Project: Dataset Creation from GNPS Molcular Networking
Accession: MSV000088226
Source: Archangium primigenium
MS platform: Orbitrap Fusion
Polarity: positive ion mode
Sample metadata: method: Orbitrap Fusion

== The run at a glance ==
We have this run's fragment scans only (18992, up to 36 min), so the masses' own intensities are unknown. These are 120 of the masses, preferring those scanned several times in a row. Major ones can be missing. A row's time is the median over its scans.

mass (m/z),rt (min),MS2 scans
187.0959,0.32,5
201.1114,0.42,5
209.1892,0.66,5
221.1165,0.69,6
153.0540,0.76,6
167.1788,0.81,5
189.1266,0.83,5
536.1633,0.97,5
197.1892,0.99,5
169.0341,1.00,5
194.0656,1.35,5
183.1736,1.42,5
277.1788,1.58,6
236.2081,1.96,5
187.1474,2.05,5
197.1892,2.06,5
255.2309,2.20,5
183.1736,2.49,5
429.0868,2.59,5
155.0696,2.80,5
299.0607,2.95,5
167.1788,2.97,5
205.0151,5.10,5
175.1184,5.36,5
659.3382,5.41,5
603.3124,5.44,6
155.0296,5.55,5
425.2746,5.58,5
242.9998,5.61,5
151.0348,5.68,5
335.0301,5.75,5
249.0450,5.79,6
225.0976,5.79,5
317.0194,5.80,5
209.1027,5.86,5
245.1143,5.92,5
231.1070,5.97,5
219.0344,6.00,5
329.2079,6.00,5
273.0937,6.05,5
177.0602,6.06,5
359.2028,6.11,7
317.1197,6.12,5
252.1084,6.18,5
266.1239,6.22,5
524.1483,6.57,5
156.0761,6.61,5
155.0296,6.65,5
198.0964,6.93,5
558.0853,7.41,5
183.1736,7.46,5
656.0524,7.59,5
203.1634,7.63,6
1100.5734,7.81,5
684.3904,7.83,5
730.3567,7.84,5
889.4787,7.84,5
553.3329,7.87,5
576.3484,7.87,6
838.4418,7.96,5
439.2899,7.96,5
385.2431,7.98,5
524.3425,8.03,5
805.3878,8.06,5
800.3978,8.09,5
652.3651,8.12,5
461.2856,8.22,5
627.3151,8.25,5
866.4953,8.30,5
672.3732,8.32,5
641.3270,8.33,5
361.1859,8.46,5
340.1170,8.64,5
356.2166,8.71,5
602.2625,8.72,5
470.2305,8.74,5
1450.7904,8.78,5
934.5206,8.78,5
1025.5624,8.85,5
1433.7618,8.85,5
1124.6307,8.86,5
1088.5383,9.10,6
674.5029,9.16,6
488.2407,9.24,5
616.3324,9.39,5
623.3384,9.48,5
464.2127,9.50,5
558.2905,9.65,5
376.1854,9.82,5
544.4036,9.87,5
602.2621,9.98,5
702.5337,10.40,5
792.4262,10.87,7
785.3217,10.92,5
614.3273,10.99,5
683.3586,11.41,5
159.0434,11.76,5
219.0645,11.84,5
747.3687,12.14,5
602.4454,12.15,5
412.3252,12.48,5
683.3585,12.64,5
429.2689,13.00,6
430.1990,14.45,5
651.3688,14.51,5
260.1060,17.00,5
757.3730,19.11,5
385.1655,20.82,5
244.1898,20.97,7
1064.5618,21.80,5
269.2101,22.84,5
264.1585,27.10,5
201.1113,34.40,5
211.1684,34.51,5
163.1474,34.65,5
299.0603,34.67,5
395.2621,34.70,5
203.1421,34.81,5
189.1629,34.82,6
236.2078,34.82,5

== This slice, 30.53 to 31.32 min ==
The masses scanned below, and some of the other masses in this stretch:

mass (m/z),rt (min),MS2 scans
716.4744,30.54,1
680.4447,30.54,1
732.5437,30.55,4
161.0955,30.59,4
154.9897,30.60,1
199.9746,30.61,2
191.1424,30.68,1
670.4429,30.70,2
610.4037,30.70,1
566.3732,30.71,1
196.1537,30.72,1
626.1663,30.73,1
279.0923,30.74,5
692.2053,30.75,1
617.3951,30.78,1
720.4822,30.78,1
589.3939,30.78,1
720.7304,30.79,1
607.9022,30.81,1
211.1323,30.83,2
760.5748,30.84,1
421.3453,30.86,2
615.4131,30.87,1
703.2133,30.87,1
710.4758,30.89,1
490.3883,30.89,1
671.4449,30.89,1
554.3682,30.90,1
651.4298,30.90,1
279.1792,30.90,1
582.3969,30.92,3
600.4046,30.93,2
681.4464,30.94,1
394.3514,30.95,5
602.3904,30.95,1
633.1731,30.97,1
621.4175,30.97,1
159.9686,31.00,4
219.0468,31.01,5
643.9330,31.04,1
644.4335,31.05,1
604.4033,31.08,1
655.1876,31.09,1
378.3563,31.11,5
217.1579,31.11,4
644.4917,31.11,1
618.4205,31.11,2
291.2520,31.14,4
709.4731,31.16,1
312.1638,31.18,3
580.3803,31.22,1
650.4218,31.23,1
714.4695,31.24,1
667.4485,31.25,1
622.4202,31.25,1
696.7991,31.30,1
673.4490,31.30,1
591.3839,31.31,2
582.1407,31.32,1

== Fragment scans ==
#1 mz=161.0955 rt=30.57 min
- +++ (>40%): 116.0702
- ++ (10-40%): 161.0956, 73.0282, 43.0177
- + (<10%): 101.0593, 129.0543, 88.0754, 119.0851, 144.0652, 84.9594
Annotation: Composition C11H13O+; not identified further. Possibly formed in the source. Much of the strong signal is not assigned to this ion.

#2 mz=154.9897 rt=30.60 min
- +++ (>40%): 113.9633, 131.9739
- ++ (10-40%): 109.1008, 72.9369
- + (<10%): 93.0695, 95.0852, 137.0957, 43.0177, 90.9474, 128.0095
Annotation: Likely iron adduct ion: FeC4H7N2O+. Estimated probability 0.95.

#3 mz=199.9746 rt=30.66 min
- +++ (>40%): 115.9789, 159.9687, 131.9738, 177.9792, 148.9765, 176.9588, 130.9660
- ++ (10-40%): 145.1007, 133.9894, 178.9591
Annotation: Likely inorganic or metal-containing ion. Estimated probability 0.80.

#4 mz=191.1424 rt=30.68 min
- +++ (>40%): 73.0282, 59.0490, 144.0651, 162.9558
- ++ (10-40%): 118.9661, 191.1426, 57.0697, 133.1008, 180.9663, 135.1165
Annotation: Tentative composition C13H19O+. Much of the strong signal is not assigned to this ion.

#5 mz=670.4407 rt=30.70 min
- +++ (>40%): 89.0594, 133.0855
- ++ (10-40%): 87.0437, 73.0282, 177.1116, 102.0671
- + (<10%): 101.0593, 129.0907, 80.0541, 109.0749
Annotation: Low-mass fragments fit 133.0855 C6H13O3+, 129.0907 C7H13O2+, 101.0593 C5H9O2+, 89.0594 C4H9O2+, 87.0437 C4H7O2+, 73.0282 C3H5O2+.

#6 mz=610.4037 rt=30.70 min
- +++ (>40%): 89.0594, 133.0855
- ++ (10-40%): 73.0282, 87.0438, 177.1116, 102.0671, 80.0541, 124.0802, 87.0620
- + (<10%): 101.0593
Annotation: Low-mass fragments fit 133.0855 C6H13O3+, 101.0593 C5H9O2+, 89.0594 C4H9O2+, 87.0438 C4H7O2+, 73.0282 C3H5O2+. Ranked ion formulas (unconfirmed): C30H61NO9P+ 0.11.

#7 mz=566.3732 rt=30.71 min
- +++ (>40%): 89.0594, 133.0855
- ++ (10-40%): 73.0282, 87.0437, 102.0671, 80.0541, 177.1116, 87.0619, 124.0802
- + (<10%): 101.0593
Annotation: Low-mass fragments fit 133.0855 C6H13O3+, 101.0593 C5H9O2+, 89.0594 C4H9O2+, 87.0437 C4H7O2+, 73.0282 C3H5O2+.

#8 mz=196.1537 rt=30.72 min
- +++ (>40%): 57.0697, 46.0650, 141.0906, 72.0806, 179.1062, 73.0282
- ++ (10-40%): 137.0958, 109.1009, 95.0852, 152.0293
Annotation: Tentative composition C8H22NO4+. This spectrum alone may not be enough to confirm it.

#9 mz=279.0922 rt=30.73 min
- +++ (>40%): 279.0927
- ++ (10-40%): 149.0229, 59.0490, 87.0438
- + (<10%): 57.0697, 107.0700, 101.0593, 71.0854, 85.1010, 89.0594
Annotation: Ion C18H16OP+, likely [M+H]+ of C18H15OP; structure open.

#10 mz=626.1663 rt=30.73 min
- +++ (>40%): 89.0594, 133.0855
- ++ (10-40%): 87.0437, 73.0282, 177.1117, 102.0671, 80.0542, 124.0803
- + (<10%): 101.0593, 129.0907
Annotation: Low-mass fragments fit 133.0855 C6H13O3+, 129.0907 C7H13O2+, 101.0593 C5H9O2+, 89.0594 C4H9O2+, 87.0437 C4H7O2+, 73.0282 C3H5O2+. Ranked ion formulas (unconfirmed): C31H32NO11S+ 0.20.

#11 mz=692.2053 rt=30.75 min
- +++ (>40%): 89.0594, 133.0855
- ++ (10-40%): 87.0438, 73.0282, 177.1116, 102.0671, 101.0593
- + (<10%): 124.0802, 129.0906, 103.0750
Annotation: Tentative composition C30H35KN7O10+. Estimated probability 0.56.
Assigned peaks:
  73.0282: C3H5O2+
  87.0438: C4H7O2+
  89.0594: C4H9O2+
  101.0593: C5H9O2+
  103.0750: C5H11O2+
  129.0906: C7H13O2+
  133.0855: C6H13O3+
  177.1116: C8H17O4+

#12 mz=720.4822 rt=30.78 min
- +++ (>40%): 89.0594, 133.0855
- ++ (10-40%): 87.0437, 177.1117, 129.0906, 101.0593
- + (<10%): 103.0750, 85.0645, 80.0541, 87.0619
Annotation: Low-mass fragments fit 133.0855 C6H13O3+, 129.0906 C7H13O2+, 103.0750 C5H11O2+, 101.0593 C5H9O2+, 89.0594 C4H9O2+, 87.0437 C4H7O2+, 85.0645 C5H9O+.

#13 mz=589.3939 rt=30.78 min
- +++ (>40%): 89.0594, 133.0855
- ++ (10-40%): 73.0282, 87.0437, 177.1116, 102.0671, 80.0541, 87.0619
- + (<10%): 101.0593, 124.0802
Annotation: Low-mass fragments fit 133.0855 C6H13O3+, 101.0593 C5H9O2+, 89.0594 C4H9O2+, 87.0437 C4H7O2+, 73.0282 C3H5O2+. Ranked ion formulas (unconfirmed): C31H57O10+ 0.10.

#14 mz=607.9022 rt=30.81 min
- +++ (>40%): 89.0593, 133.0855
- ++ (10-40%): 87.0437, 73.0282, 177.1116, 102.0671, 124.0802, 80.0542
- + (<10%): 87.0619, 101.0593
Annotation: Low-mass fragments fit 133.0855 C6H13O3+, 101.0593 C5H9O2+, 89.0593 C4H9O2+, 87.0437 C4H7O2+, 73.0282 C3H5O2+.

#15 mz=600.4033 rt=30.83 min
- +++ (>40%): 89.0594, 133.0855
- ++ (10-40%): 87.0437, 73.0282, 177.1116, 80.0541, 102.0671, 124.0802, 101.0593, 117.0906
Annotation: Low-mass fragments fit 133.0855 C6H13O3+, 117.0906 C6H13O2+, 101.0593 C5H9O2+, 89.0594 C4H9O2+, 87.0437 C4H7O2+, 73.0282 C3H5O2+.

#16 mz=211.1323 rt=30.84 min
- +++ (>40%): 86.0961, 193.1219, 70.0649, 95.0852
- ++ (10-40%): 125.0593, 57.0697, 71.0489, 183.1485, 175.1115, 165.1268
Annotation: Losses from the precursor: H2O to 193.1219, 2 H2O to 175.1115, CH2O2 to 165.1268. Low-mass fragments fit 165.1268 C11H17O+, 125.0593 C7H9O2+, 95.0852 C7H11+, 86.0961 C5H12N+, 71.0489 C4H7O+, 57.0697 C4H9+.

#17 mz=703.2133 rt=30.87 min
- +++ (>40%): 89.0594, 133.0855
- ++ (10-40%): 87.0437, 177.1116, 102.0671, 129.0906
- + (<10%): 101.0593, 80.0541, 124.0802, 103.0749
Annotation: Low-mass fragments fit 133.0855 C6H13O3+, 129.0906 C7H13O2+, 103.0749 C5H11O2+, 101.0593 C5H9O2+, 89.0594 C4H9O2+, 87.0437 C4H7O2+. Ranked ion formulas (unconfirmed): C41H35O11+ 0.19.

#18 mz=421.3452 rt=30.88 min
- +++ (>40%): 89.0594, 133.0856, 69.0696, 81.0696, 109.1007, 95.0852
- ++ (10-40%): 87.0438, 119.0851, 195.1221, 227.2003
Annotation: Low-mass fragments fit 133.0856 C6H13O3+, 119.0851 C9H11+, 109.1007 C8H13+, 95.0852 C7H11+, 89.0594 C4H9O2+, 87.0438 C4H7O2+, 81.0696 C6H9+, 69.0696 C5H9+.

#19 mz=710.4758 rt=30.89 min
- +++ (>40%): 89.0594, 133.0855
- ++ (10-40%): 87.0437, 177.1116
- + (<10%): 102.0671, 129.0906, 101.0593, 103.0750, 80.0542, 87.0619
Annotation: Low-mass fragments fit 133.0855 C6H13O3+, 129.0906 C7H13O2+, 103.0750 C5H11O2+, 101.0593 C5H9O2+, 89.0594 C4H9O2+, 87.0437 C4H7O2+.

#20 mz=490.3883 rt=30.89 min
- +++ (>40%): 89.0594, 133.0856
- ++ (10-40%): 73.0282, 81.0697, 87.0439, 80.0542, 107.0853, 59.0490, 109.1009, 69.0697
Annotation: Ion C30H52NO4+, likely [M+NH4]+ of C30H48O4; structure open. Estimated probability 0.93.
Assigned peaks:
  59.0490: C3H7O+
  69.0697: C5H9+
  73.0282: C3H5O2+
  81.0697: C6H9+
  87.0439: C4H7O2+
  107.0853: C8H11+
  109.1009: C8H13+

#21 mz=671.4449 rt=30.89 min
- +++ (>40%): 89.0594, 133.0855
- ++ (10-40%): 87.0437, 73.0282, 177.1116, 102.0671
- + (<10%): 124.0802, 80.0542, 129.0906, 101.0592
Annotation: Low-mass fragments fit 133.0855 C6H13O3+, 129.0906 C7H13O2+, 101.0592 C5H9O2+, 89.0594 C4H9O2+, 87.0437 C4H7O2+, 73.0282 C3H5O2+. Ranked ion formulas (unconfirmed): C35H63N2O10+ 0.39; C38H64NaO8+ 0.08.

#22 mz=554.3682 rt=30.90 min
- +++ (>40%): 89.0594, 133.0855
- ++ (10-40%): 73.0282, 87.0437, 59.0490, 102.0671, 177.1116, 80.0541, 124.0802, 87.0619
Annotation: Tentative composition C30H52NO8+. Estimated probability 0.53.
Assigned peaks:
  59.0490: C3H7O+
  73.0282: C3H5O2+
  87.0437: C4H7O2+

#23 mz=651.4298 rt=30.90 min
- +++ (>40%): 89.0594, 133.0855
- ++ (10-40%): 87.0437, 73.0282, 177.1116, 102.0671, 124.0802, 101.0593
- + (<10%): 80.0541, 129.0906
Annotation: Low-mass fragments fit 133.0855 C6H13O3+, 129.0906 C7H13O2+, 101.0593 C5H9O2+, 89.0594 C4H9O2+, 87.0437 C4H7O2+, 73.0282 C3H5O2+. Ranked ion formulas (unconfirmed): C34H59N4O8+ 0.39; C33H63O12+ 0.17.

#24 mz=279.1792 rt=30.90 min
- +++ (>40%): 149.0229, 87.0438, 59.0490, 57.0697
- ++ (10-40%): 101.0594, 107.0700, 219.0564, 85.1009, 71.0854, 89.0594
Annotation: Composition C13H27O6+; not identified further. Estimated probability 0.91.
Assigned peaks:
  57.0697: C4H9+
  59.0490: C3H7O+
  71.0854: C5H11+
  85.1009: C6H13+ (C7H14O6 lost)
  87.0438: C4H7O2+ (C9H20O4 lost)
  89.0594: C4H9O2+ (C9H18O4 lost)
  101.0594: C5H9O2+ (C8H18O4 lost)
  107.0700: C4H11O3+ (C9H16O3 lost)

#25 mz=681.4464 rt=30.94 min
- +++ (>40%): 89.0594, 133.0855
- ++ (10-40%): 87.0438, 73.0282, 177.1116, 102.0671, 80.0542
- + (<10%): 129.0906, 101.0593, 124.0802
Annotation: Low-mass fragments fit 133.0855 C6H13O3+, 129.0906 C7H13O2+, 101.0593 C5H9O2+, 89.0594 C4H9O2+, 87.0438 C4H7O2+, 73.0282 C3H5O2+.

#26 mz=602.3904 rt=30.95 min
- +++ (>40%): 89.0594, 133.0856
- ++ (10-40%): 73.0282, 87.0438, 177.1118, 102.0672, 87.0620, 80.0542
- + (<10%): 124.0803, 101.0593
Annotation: Low-mass fragments fit 133.0856 C6H13O3+, 101.0593 C5H9O2+, 89.0594 C4H9O2+, 87.0438 C4H7O2+, 73.0282 C3H5O2+.

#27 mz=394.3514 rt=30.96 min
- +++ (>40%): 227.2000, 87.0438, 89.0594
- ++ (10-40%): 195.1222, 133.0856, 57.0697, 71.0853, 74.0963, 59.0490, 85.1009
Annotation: Tentative composition C21H48NO5+. Estimated probability 0.84.
Assigned peaks:
  57.0697: C4H9+
  59.0490: C3H7O+
  71.0853: C5H11+
  85.1009: C6H13+
  87.0438: C4H7O2+
  195.1222: C8H19O5+ (C13H29N lost)

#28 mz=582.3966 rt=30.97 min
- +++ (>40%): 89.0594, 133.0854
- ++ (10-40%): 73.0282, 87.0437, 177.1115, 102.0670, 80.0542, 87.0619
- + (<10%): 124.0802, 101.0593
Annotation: Low-mass fragments fit 133.0854 C6H13O3+, 101.0593 C5H9O2+, 89.0594 C4H9O2+, 87.0437 C4H7O2+, 73.0282 C3H5O2+. Ranked ion formulas (unconfirmed): C32H56NO8+ 0.13.

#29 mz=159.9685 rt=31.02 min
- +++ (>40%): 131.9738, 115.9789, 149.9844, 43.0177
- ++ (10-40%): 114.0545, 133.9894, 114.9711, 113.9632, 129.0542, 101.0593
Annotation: Likely iron adduct ion: FeC3H6NO3+. Estimated probability 0.97.

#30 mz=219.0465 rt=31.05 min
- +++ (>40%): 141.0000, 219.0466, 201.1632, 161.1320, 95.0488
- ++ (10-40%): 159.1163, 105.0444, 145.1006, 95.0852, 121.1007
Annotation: Best structure, with high confidence: Diphenylsulfone, O=S(=O)(c1ccccc1)c1ccccc1 (C12H10O2S, [M+H]+).

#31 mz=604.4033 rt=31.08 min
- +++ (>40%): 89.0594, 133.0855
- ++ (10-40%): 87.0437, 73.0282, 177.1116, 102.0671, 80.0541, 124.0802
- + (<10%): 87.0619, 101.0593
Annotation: Tentative composition C31H58NO10+.
Assigned peaks:
  73.0282: C3H5O2+
  87.0437: C4H7O2+
  89.0594: C4H9O2+
  101.0593: C5H9O2+
  133.0855: C6H13O3+
  177.1116: C8H17O4+

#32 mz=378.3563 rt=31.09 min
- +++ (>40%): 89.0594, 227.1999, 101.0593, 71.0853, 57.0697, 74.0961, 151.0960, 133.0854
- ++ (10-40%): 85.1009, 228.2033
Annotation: Tentative composition C21H48NO4+. Estimated probability 0.78.
Assigned peaks:
  57.0697: C4H9+
  71.0853: C5H11+
  85.1009: C6H13+
  101.0593: C5H9O2+
  151.0960: C6H15O4+

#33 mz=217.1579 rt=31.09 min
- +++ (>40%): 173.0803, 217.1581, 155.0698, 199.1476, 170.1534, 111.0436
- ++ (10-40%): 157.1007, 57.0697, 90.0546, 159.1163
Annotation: Tentative composition C15H21O+. Possibly formed in the source.

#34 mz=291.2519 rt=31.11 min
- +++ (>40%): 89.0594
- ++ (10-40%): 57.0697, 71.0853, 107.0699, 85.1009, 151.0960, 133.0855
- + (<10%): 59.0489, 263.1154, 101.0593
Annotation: [M+H]+ of C16H34O4; a weak lead is 2-[2-(2-decoxyethoxy)ethoxy]ethanol, CCCCCCCCCCOCCOCCOCCO or something close to it. Estimated probability 0.55. Likely class: Organooxygen compounds.
Assigned peaks:
  57.0697: C4H9+
  59.0489: C3H7O+
  71.0853: C5H11+
  85.1009: C6H13+
  107.0699: C4H11O3+ (C12H24O lost)
  151.0960: C6H15O4+ (C10H20 lost)

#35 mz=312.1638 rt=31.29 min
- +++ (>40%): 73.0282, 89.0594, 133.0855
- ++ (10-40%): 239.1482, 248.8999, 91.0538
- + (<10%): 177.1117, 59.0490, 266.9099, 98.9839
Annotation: Ion C12H26NO8+, likely [M+NH4]+ of C12H22O8; structure open. Estimated probability 0.78.
Ranked candidates for C12H22O8 [M+NH4]+:
  O=COCCOCCOCCOCCOCCOC=O (in silico), p=14%
  O=C(O)CCOCCOCCOCCOCCC(=O)O, p=7%
  other, p=79%
Assigned peaks:
  59.0490: C3H7O+
  73.0282: C3H5O2+
  89.0594: C4H9O2+
  91.0538: C7H7+
  133.0855: C6H13O3+ (C6H13NO5 lost)
  177.1117: C8H17O4+ (C4H9NO4 lost)
  239.1482: C10H23O6+ (C2H3NO2 lost)

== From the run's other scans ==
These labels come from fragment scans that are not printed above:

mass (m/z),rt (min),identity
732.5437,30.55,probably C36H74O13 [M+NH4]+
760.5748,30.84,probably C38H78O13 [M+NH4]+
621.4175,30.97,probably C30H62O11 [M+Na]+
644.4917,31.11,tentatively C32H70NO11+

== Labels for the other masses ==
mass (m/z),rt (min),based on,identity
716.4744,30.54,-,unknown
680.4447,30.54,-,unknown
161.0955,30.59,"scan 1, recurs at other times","probably C11H13O+ (the spectrum may be mixed) (perhaps background, or a peak's tail)"
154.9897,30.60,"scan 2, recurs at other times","probably an iron adduct ion (perhaps background, or a peak's tail)"
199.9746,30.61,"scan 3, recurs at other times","probably an inorganic or metal-containing ion (perhaps background, or a peak's tail)"
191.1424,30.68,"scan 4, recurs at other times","tentatively C13H19O+ (the spectrum may be mixed) (perhaps background, or a peak's tail)"
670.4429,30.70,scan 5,unknown
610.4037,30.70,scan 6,unknown
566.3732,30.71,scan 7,unknown
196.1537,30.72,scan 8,tentatively C8H22NO4+
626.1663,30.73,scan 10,unknown
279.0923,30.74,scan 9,probably C18H15OP [M+H]+
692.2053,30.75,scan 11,tentatively C30H35KN7O10+
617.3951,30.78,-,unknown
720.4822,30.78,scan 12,unknown
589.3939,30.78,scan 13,unknown
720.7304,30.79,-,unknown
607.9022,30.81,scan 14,unknown
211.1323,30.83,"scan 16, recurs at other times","unknown (perhaps background, or a peak's tail)"
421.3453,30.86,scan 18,unknown
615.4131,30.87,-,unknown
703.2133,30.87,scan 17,unknown
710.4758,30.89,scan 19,unknown
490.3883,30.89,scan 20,probably C30H48O4 [M+NH4]+
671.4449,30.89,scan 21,unknown
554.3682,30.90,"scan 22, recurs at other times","tentatively C30H52NO8+ (perhaps background, or a peak's tail)"
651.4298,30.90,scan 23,unknown
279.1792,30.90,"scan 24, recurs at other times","C13H27O6+ (perhaps background, or a peak's tail)"
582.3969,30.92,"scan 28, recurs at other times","unknown (perhaps background, or a peak's tail)"
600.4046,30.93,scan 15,unknown
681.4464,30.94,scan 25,unknown
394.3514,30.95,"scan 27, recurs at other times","tentatively C21H48NO5+ (perhaps background, or a peak's tail)"
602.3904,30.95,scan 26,unknown
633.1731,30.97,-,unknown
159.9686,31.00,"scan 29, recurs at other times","probably an iron adduct ion (perhaps background, or a peak's tail)"
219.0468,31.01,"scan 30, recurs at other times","likely Diphenylsulfone, C12H10O2S [M+H]+, usually a lab contaminant (perhaps background, or a peak's tail)"
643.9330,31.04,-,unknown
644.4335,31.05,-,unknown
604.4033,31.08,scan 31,tentatively C31H58NO10+
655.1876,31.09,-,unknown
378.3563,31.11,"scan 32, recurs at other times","tentatively C21H48NO4+ (perhaps background, or a peak's tail)"
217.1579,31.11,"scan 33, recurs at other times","tentatively C15H21O+ (perhaps background, or a peak's tail)"
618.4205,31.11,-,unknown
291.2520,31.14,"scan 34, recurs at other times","tentatively 2-[2-(2-decoxyethoxy)ethoxy]ethanol or an isomer, C16H34O4 [M+H]+, usually a lab contaminant (perhaps background, or a peak's tail)"
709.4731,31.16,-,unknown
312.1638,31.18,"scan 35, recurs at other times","probably C12H22O8 [M+NH4]+ (perhaps background, or a peak's tail)"
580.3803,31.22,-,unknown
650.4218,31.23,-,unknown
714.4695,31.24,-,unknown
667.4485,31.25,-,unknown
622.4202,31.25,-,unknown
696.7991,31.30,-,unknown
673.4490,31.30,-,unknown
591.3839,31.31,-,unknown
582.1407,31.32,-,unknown